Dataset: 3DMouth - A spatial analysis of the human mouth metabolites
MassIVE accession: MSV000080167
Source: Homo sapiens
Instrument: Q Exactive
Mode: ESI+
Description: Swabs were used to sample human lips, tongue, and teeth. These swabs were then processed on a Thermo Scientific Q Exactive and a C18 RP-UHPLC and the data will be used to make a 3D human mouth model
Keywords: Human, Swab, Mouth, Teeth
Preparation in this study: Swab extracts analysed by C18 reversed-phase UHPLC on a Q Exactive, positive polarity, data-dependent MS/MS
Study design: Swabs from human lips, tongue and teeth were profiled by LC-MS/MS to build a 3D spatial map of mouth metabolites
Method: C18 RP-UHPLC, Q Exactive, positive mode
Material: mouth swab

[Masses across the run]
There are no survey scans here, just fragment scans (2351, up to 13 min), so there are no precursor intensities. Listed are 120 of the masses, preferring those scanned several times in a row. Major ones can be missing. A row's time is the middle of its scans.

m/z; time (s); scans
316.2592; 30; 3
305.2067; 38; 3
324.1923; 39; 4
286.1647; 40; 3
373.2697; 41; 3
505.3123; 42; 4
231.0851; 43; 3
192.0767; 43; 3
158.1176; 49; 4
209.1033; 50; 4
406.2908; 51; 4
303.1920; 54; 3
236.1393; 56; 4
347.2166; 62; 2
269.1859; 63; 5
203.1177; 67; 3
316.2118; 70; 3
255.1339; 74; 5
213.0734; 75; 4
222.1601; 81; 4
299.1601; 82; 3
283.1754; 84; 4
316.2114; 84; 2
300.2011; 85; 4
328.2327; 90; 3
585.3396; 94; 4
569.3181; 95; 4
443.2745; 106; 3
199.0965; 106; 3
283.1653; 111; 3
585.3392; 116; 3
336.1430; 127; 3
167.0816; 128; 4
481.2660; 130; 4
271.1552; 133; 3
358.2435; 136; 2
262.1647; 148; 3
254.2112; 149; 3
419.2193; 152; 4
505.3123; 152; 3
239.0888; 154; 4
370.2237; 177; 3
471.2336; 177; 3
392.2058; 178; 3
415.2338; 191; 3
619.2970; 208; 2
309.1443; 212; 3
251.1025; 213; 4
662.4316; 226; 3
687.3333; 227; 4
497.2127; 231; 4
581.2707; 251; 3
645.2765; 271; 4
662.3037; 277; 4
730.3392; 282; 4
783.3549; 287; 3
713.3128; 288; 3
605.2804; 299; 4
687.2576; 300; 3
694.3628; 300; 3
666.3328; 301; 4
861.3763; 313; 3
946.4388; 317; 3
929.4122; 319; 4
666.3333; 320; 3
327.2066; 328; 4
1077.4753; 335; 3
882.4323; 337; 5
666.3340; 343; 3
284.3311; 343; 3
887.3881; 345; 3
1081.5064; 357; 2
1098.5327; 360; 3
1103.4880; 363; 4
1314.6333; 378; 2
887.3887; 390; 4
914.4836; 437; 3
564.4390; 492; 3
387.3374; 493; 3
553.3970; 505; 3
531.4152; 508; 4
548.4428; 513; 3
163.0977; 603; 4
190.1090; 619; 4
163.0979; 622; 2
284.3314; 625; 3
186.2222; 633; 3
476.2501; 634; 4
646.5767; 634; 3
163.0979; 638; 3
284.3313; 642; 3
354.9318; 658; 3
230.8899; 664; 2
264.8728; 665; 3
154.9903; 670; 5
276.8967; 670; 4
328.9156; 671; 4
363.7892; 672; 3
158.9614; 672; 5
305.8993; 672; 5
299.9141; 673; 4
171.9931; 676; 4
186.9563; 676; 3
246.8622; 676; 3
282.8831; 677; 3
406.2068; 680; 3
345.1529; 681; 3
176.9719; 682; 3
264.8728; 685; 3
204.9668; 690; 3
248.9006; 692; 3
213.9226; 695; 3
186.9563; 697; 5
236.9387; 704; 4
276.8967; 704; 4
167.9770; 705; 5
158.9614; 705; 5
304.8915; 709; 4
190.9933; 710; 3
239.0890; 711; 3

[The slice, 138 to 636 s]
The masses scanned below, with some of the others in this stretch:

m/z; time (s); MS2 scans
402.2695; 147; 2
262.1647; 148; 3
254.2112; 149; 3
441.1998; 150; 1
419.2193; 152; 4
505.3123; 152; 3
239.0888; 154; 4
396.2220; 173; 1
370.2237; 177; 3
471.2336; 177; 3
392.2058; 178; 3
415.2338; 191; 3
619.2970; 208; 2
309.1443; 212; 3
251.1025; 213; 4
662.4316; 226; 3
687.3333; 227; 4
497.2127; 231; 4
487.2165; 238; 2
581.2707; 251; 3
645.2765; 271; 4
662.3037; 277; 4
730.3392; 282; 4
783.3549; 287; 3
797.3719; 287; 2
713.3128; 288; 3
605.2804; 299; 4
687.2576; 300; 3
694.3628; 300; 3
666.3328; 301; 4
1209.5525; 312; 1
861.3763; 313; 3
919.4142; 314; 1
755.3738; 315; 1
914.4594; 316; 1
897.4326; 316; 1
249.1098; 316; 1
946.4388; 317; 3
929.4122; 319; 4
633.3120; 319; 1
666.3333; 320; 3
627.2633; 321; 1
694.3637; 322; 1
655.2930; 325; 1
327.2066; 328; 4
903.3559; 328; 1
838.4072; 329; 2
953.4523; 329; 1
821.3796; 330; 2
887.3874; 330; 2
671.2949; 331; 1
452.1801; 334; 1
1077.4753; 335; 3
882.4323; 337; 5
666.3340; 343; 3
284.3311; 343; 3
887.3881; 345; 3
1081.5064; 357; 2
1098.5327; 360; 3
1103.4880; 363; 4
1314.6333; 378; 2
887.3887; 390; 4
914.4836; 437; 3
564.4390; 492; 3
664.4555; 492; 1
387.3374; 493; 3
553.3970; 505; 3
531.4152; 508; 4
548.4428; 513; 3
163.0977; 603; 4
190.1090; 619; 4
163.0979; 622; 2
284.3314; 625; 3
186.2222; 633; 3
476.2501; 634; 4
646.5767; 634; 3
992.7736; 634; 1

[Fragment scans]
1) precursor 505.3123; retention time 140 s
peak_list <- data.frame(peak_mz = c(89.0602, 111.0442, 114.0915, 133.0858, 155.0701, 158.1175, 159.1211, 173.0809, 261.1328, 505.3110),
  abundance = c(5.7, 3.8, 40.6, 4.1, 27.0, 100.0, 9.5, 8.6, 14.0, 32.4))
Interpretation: Tentative composition C24H45N2O9+.
Fragment ions:
  89.0602 C4H9O2+
  114.0915 C6H12NO+
  133.0858 C6H13O3+
  158.1175 C8H16NO2+
  173.0809 C8H13O4+
  261.1328 C12H21O6+
  505.3110 precursor

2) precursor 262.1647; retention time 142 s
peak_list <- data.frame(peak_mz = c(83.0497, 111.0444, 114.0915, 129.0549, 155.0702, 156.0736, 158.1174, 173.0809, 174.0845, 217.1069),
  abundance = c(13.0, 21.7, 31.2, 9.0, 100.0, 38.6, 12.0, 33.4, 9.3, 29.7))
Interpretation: Ion C12H24NO5+, likely [M+H]+ of C12H23NO5; structure open. A better scan would help confirm this.
Fragment ions:
  83.0497 C5H7O+ (C7H17NO4 lost)
  111.0444 C6H7O2+
  114.0915 C6H12NO+ (C6H12O4 lost)
  129.0549 C6H9O3+ (C6H15NO2 lost)
  158.1174 C8H16NO2+ (C4H8O3 lost)
  173.0809 C8H13O4+ (C4H11NO lost)
  217.1069 C10H17O5+ (C2H7N lost)

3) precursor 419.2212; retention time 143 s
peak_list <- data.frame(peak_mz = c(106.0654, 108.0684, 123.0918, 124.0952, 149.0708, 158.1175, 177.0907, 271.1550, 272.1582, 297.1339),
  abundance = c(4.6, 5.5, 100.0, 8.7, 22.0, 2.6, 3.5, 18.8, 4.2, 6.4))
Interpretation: Tentatively Cc1ccc(NC(=O)NC(C)c2ccccn2)cc1NC(=O)NC(C)c1ccccn1 or a related isomer (C23H26N6O2, [M+H]+). Class: Benzene and substituted derivatives.
Fragment ions:
  106.0654 C7H8N+
  123.0918 C7H11N2+
  149.0708 C8H9N2O+
  271.1550 C15H19N4O+ (C8H8N2O lost)
  297.1339 C16H17N4O2+ (C7H10N2 lost)

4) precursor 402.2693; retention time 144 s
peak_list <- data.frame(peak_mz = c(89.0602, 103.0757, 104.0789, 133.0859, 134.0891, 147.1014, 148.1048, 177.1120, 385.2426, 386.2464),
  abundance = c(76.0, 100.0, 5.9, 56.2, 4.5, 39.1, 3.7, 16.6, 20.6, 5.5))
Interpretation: Likely COCCOCCOCCOCCOCCOCCOCCOCCO (C17H36O9, [M+NH4]+). Class: Organooxygen compounds.
Fragment ions:
  89.0602 C4H9O2+
  103.0757 C5H11O2+ (piece *CCOCCOC)
  133.0859 C6H13O3+
  147.1014 C7H15O3+ (piece *CCOCCOCCOC)
  177.1120 C8H17O4+
  385.2426 C17H37O9+ (NH3 lost)
Candidates for C17H36O9 [M+NH4]+, with the chance of each:
  COCCOCCOCCOCCOCCOCCOCCOCCO: 0.77
  not listed: 0.23

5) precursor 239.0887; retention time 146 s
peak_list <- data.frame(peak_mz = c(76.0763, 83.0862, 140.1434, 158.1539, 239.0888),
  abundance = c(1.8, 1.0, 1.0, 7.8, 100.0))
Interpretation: Ion formula C10H16NaO5+; adduct and structure open. Another ion of the same compound would help confirm this.

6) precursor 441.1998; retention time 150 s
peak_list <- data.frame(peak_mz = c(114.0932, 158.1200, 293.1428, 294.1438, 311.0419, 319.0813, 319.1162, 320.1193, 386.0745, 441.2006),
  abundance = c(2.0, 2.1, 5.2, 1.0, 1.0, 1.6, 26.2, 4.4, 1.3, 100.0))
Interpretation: Elutes with scan 3, and the two masses fit one molecule, C23H26N6O2, as [M+H]+ there and [M+Na]+ here. Tentatively Cc1ccc(NC(=O)NC(C)c2ccccn2)cc1NC(=O)NC(C)c1ccccn1 or a related isomer (C23H26N6O2, [M+Na]+). Class: Benzene and substituted derivatives. Another ion of the same compound would help confirm this.
Fragment ions:
  114.0932 C6H12NO+
  293.1428 C17H17N4O+ (C6H9N2NaO lost)
  319.1162 C16H16N4NaO2+ (C7H10N2 lost)
  441.2006 precursor

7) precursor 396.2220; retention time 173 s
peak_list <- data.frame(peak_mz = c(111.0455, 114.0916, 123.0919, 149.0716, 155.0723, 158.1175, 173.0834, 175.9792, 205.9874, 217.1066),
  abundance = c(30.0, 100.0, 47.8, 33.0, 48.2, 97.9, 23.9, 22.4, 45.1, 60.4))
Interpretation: Not annotated.

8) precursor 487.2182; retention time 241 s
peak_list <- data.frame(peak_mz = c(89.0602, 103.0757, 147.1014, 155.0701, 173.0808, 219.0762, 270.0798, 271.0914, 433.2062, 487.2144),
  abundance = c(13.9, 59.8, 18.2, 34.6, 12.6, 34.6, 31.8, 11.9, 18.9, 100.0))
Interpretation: Ion C21H36NaO11+, likely [M+Na]+ of C21H36O11; structure open. Another ion of the same compound would help confirm this.
Fragment ions:
  89.0602 C4H9O2+
  103.0757 C5H11O2+
  147.1014 C7H15O3+
  487.2144 precursor

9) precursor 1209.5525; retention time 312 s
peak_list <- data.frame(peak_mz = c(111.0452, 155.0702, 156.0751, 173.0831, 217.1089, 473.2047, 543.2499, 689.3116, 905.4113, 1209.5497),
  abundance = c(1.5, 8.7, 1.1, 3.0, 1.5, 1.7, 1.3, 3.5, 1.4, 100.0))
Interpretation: Tentative composition C56H89O28+. Another ion of the same compound would help confirm this.
Fragment ions:
  111.0452 C6H7O2+
  173.0831 C8H13O4+
  217.1089 C10H17O5+
  473.2047 C22H33O11+
  1209.5497 precursor

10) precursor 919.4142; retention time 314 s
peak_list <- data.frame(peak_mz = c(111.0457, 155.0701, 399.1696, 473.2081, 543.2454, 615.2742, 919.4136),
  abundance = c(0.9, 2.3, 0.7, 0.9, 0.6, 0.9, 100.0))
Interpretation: Ion C41H68NaO21+, likely [M+Na]+ of C41H68O21; structure open. Another ion of the same compound would help confirm this.
Fragment ions:
  111.0457 C6H7O2+
  615.2742 C22H47O19+
  919.4136 precursor

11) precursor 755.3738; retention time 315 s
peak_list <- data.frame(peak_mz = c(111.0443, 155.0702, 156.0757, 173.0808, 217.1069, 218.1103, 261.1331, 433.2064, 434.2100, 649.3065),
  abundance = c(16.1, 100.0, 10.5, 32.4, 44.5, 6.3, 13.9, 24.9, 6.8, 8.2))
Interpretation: Ion C34H59O18+, likely [M+H]+ of C34H58O18; structure open.
Fragment ions:
  111.0443 C6H7O2+
  173.0808 C8H13O4+
  217.1069 C10H17O5+
  261.1331 C12H21O6+
  433.2064 C20H33O10+
  649.3065 C30H49O15+ (C4H10O3 lost)

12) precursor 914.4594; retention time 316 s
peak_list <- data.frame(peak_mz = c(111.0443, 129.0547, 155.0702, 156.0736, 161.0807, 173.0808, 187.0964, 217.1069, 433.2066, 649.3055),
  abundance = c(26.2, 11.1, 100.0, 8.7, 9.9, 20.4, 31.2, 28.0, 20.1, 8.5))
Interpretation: Comes out with scan 10, and the two masses fit one molecule, C41H68O21, as [M+Na]+ there and [M+NH4]+ here. So this ion is probably C41H72NO21+.
Fragment ions:
  111.0443 C6H7O2+
  129.0547 C6H9O3+
  161.0807 C7H13O4+
  173.0808 C8H13O4+
  187.0964 C9H15O4+
  217.1069 C10H17O5+
  649.3055 C30H49O15+

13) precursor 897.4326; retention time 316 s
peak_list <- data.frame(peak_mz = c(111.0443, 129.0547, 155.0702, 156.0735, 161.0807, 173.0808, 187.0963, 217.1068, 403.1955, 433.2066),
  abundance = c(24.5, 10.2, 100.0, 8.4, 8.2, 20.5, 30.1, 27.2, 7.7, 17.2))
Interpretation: Elutes with scan 10, and the two masses fit one molecule, C41H68O21, as [M+Na]+ there and [M+H]+ here. So this ion is probably C41H69O21+.
Fragment ions:
  111.0443 C6H7O2+
  129.0547 C6H9O3+
  161.0807 C7H13O4+
  173.0808 C8H13O4+
  187.0963 C9H15O4+
  217.1068 C10H17O5+

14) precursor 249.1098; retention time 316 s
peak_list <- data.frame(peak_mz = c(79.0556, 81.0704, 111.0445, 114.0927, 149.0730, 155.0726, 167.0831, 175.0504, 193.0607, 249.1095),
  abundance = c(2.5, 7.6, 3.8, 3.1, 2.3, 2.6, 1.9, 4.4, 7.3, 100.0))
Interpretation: Ion C12H18NaO4+, likely [M+Na]+ of C12H18O4; structure open.
Fragment ions:
  79.0556 C6H7+ (C6H11NaO4 lost)
  81.0704 C6H9+ (C6H9NaO4 lost)
  111.0445 C6H7O2+ (C6H11NaO2 lost)
  249.1095 precursor

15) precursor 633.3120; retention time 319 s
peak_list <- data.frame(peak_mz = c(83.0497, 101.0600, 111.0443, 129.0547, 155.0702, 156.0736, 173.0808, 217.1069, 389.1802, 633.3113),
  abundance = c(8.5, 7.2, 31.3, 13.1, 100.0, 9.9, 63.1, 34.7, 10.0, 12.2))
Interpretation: Tentative composition C30H49O14+.
Fragment ions:
  83.0497 C5H7O+
  101.0600 C5H9O2+
  111.0443 C6H7O2+
  129.0547 C6H9O3+
  173.0808 C8H13O4+
  217.1069 C10H17O5+
  389.1802 C18H29O9+
  633.3113 precursor

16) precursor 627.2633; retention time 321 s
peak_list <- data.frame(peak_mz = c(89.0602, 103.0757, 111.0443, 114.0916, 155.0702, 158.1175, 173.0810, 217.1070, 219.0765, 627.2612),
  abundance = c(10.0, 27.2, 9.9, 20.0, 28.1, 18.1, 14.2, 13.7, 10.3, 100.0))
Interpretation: Tentative composition C28H44NaO14+. Another ion of the same compound would help confirm this.
Fragment ions:
  89.0602 C4H9O2+
  103.0757 C5H11O2+
  111.0443 C6H7O2+
  173.0810 C8H13O4+
  627.2612 precursor

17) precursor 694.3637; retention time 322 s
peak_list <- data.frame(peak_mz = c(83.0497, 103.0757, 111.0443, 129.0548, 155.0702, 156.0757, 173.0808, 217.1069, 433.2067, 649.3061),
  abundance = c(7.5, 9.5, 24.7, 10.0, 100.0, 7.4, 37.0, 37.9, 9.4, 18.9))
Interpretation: Neutral losses: C2H7N to 649.3061. Tentative formulas, best first: C32H56NO15+, score 0.17.

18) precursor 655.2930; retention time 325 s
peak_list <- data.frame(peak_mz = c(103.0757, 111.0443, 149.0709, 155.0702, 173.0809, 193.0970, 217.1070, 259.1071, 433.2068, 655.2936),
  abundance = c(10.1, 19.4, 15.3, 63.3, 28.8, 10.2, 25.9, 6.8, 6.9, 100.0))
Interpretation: Ion C30H48NaO14+, likely [M+Na]+ of C30H48O14; structure open. Another ion of the same compound would help confirm this.
Fragment ions:
  103.0757 C5H11O2+
  111.0443 C6H7O2+
  173.0809 C8H13O4+
  655.2936 precursor

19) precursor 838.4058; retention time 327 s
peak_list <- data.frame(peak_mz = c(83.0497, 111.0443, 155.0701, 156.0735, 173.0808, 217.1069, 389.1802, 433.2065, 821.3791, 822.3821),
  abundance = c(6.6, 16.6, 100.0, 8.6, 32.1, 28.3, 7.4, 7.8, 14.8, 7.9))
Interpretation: Ion C38H64NO19+, likely [M+NH4]+ of C38H60O19; structure open.
Fragment ions:
  83.0497 C5H7O+
  111.0443 C6H7O2+
  173.0808 C8H13O4+
  217.1069 C10H17O5+
  389.1802 C18H29O9+
  821.3791 C38H61O19+ (NH3 lost)
  822.3821 C37H60NO19+ (CH4 lost)

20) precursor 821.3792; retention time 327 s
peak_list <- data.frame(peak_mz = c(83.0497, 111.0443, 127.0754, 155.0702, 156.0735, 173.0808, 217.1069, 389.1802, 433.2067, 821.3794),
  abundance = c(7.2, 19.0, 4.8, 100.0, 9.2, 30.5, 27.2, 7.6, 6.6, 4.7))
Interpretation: Comes out with scan 19, and together they fit one molecule, C38H60O19, as [M+NH4]+ there and [M+H]+ here. That would make the ion C38H61O19+.
Fragment ions:
  83.0497 C5H7O+
  111.0443 C6H7O2+
  127.0754 C7H11O2+
  173.0808 C8H13O4+
  217.1069 C10H17O5+
  389.1802 C18H29O9+
  821.3794 precursor
Candidates for C38H60O19 [M+H]+, with the chance of each:
  O=C1CCCCC(=O)OCCOCCOC(=O)CCCCC(=O)OCCOC(=O)CCCCC(=O)OCCOCCOC(=O)CCCCC(=O)OCCOCCO1 (in silico): 0.18
  not listed: 0.82

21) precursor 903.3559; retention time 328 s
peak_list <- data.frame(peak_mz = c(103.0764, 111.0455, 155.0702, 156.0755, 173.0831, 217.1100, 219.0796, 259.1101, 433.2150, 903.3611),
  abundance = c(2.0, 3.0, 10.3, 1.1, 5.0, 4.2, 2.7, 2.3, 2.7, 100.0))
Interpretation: Tentative composition C40H64KO20+. Another ion of the same compound would help confirm this.
Fragment ions:
  103.0764 C5H11O2+
  111.0455 C6H7O2+
  173.0831 C8H13O4+
  217.1100 C10H17O5+
  903.3611 precursor

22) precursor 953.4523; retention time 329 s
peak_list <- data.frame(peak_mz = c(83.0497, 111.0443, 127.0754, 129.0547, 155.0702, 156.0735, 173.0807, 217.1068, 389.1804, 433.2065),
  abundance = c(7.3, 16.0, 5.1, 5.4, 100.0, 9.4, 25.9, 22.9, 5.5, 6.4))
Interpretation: Tentative composition C44H73O22+. Another ion of the same compound would help confirm this.
Fragment ions:
  83.0497 C5H7O+
  111.0443 C6H7O2+
  127.0754 C7H11O2+
  129.0547 C6H9O3+
  173.0807 C8H13O4+
  217.1068 C10H17O5+
  389.1804 C18H29O9+

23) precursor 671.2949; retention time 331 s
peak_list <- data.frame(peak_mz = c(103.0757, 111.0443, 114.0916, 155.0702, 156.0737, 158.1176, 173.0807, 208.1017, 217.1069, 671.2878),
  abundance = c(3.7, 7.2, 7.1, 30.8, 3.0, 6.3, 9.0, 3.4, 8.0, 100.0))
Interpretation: Ion C30H48NaO15+, likely [M+Na]+ of C30H48O15; structure open. Class: Carboxylic acids and derivatives. Another ion of the same compound would help confirm this.
Fragment ions:
  103.0757 C5H11O2+
  111.0443 C6H7O2+
  671.2878 precursor

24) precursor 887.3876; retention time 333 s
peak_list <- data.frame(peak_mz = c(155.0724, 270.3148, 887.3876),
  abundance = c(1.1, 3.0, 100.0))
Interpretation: Tentative composition C40H64NaO20+. A better scan would help confirm this.

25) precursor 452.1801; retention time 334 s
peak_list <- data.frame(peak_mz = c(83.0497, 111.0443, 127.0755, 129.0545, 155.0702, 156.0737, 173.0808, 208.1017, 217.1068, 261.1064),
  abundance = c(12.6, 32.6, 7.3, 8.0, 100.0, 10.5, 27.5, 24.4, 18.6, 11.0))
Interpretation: Tentative formulas, best first: C24H26N3O6+, score 0.12.

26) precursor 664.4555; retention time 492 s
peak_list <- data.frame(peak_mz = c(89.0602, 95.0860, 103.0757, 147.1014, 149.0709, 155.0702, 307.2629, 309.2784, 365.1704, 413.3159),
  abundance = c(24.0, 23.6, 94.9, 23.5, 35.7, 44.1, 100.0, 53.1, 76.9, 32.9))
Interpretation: Small ions: 89.0602 C4H9O2+. Commonly read as 89.0602 (polyethylene glycol unit), though other structures fit. Tentative formulas, best first: C34H67NO9P+, score 0.37.

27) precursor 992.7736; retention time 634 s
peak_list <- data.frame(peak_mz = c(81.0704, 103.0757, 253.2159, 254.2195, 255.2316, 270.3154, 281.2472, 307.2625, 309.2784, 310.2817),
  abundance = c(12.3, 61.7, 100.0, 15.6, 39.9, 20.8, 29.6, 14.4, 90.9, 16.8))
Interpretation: Small ions: 81.0704 C6H9+.

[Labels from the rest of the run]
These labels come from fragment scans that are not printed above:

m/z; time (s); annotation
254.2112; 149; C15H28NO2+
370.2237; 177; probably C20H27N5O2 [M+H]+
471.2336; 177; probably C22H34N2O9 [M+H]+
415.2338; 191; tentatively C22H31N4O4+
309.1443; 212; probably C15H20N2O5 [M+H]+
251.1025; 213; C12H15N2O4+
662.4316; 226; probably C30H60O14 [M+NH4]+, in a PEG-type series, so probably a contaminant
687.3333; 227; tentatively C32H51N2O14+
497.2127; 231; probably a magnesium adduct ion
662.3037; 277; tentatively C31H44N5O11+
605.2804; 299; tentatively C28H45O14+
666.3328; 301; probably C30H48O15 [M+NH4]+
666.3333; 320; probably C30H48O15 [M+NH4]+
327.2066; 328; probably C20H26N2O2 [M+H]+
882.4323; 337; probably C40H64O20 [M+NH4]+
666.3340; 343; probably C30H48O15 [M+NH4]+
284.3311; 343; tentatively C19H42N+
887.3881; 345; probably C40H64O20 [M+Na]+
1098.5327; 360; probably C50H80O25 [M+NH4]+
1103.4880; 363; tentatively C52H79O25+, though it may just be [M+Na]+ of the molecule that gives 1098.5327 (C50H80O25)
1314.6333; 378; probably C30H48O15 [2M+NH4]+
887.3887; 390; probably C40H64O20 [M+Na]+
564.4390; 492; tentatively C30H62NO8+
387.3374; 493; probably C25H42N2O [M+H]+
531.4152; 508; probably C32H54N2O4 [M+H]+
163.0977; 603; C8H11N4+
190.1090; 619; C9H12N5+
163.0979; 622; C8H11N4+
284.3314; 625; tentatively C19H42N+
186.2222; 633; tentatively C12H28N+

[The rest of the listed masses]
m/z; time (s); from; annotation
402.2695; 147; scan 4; likely COCCOCCOCCOCCOCCOCCOCCOCCO, C17H36O9 [M+NH4]+, usually a lab contaminant
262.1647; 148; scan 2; probably C12H23NO5 [M+H]+
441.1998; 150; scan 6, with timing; probably [M+Na]+ of the molecule that gives 419.2193 (C23H26N6O2)
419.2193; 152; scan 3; tentatively Cc1ccc(NC(=O)NC(C)c2ccccn2)cc1NC(=O)NC(C)c1ccccn1 or an isomer, C23H26N6O2 [M+H]+
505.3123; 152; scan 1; tentatively C24H45N2O9+
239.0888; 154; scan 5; probably C10H16NaO5+
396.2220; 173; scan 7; no label
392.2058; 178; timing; probably [M+Na]+ of the molecule that gives 370.2237 (C20H27N5O2)
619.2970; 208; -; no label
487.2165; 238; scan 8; probably C21H36O11 [M+Na]+
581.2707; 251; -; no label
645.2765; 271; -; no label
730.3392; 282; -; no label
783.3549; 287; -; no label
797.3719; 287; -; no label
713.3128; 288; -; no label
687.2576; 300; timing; probably [M+K]+ of the molecule that gives 666.3328 (C30H48O15)
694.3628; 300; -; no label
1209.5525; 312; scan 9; tentatively C56H89O28+
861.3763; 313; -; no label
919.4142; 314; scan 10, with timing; probably [M+Na]+ of the molecule that gives 914.4594 (C41H68O21)
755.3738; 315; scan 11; probably C34H58O18 [M+H]+
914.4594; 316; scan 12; probably C41H68O21 [M+NH4]+
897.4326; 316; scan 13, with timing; probably [M+H]+ of the molecule that gives 914.4594 (C41H68O21)
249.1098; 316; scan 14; probably C12H18O4 [M+Na]+
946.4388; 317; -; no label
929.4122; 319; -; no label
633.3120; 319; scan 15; tentatively C30H49O14+
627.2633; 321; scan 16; tentatively C28H44NaO14+
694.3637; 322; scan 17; no label
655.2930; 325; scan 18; probably C30H48O14 [M+Na]+
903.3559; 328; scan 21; tentatively C40H64KO20+
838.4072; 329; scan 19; probably C38H60O19 [M+NH4]+
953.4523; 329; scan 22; tentatively C44H73O22+
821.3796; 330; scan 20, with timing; probably [M+H]+ of the molecule that gives 838.4072 (C38H60O19)
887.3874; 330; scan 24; tentatively C40H64NaO20+
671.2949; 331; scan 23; probably C30H48O15 [M+Na]+
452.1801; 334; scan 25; no label
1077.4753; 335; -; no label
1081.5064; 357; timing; probably [M+H]+ of the molecule that gives 1098.5327 (C50H80O25)
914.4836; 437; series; probably a PEG-type polymer or detergent, one of a series with steps of C2H4O
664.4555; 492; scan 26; no label
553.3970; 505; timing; probably [M+Na]+ of the molecule that gives 531.4152 (C32H54N2O4)
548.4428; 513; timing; probably [M+NH4]+ of the molecule that gives 531.4152 (C32H54N2O4)
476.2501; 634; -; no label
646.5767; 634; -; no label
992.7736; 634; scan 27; no label

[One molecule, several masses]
- At 152 s, 2 masses probably come from one molecule, tentatively Cc1ccc(NC(=O)NC(C)c2ccccn2)cc1NC(=O)NC(C)c1ccccn1 or an isomer (C23H26N6O2): 419.2193 [M+H]+ and 441.1998 [M+Na]+.
- At 177 s, 2 masses probably come from one molecule, C20H27N5O2: 370.2237 [M+H]+ and 392.2058 [M+Na]+.
- At 301 s, 2 masses probably come from one molecule, C30H48O15: 666.3328 [M+NH4]+ and 687.2576 [M+K]+.
- At 316 s, 3 masses probably come from one molecule, C41H68O21: 914.4594 [M+NH4]+, 897.4326 [M+H]+ and 919.4142 [M+Na]+.
- At 329 s, 2 masses probably come from one molecule, C38H60O19: 838.4072 [M+NH4]+ and 821.3796 [M+H]+.
- At 360 s, 2 masses probably come from one molecule, C50H80O25: 1098.5327 [M+NH4]+ and 1081.5064 [M+H]+.
- At 508 s, 3 masses probably come from one molecule, C32H54N2O4: 531.4152 [M+H]+, 553.3970 [M+Na]+ and 548.4428 [M+NH4]+.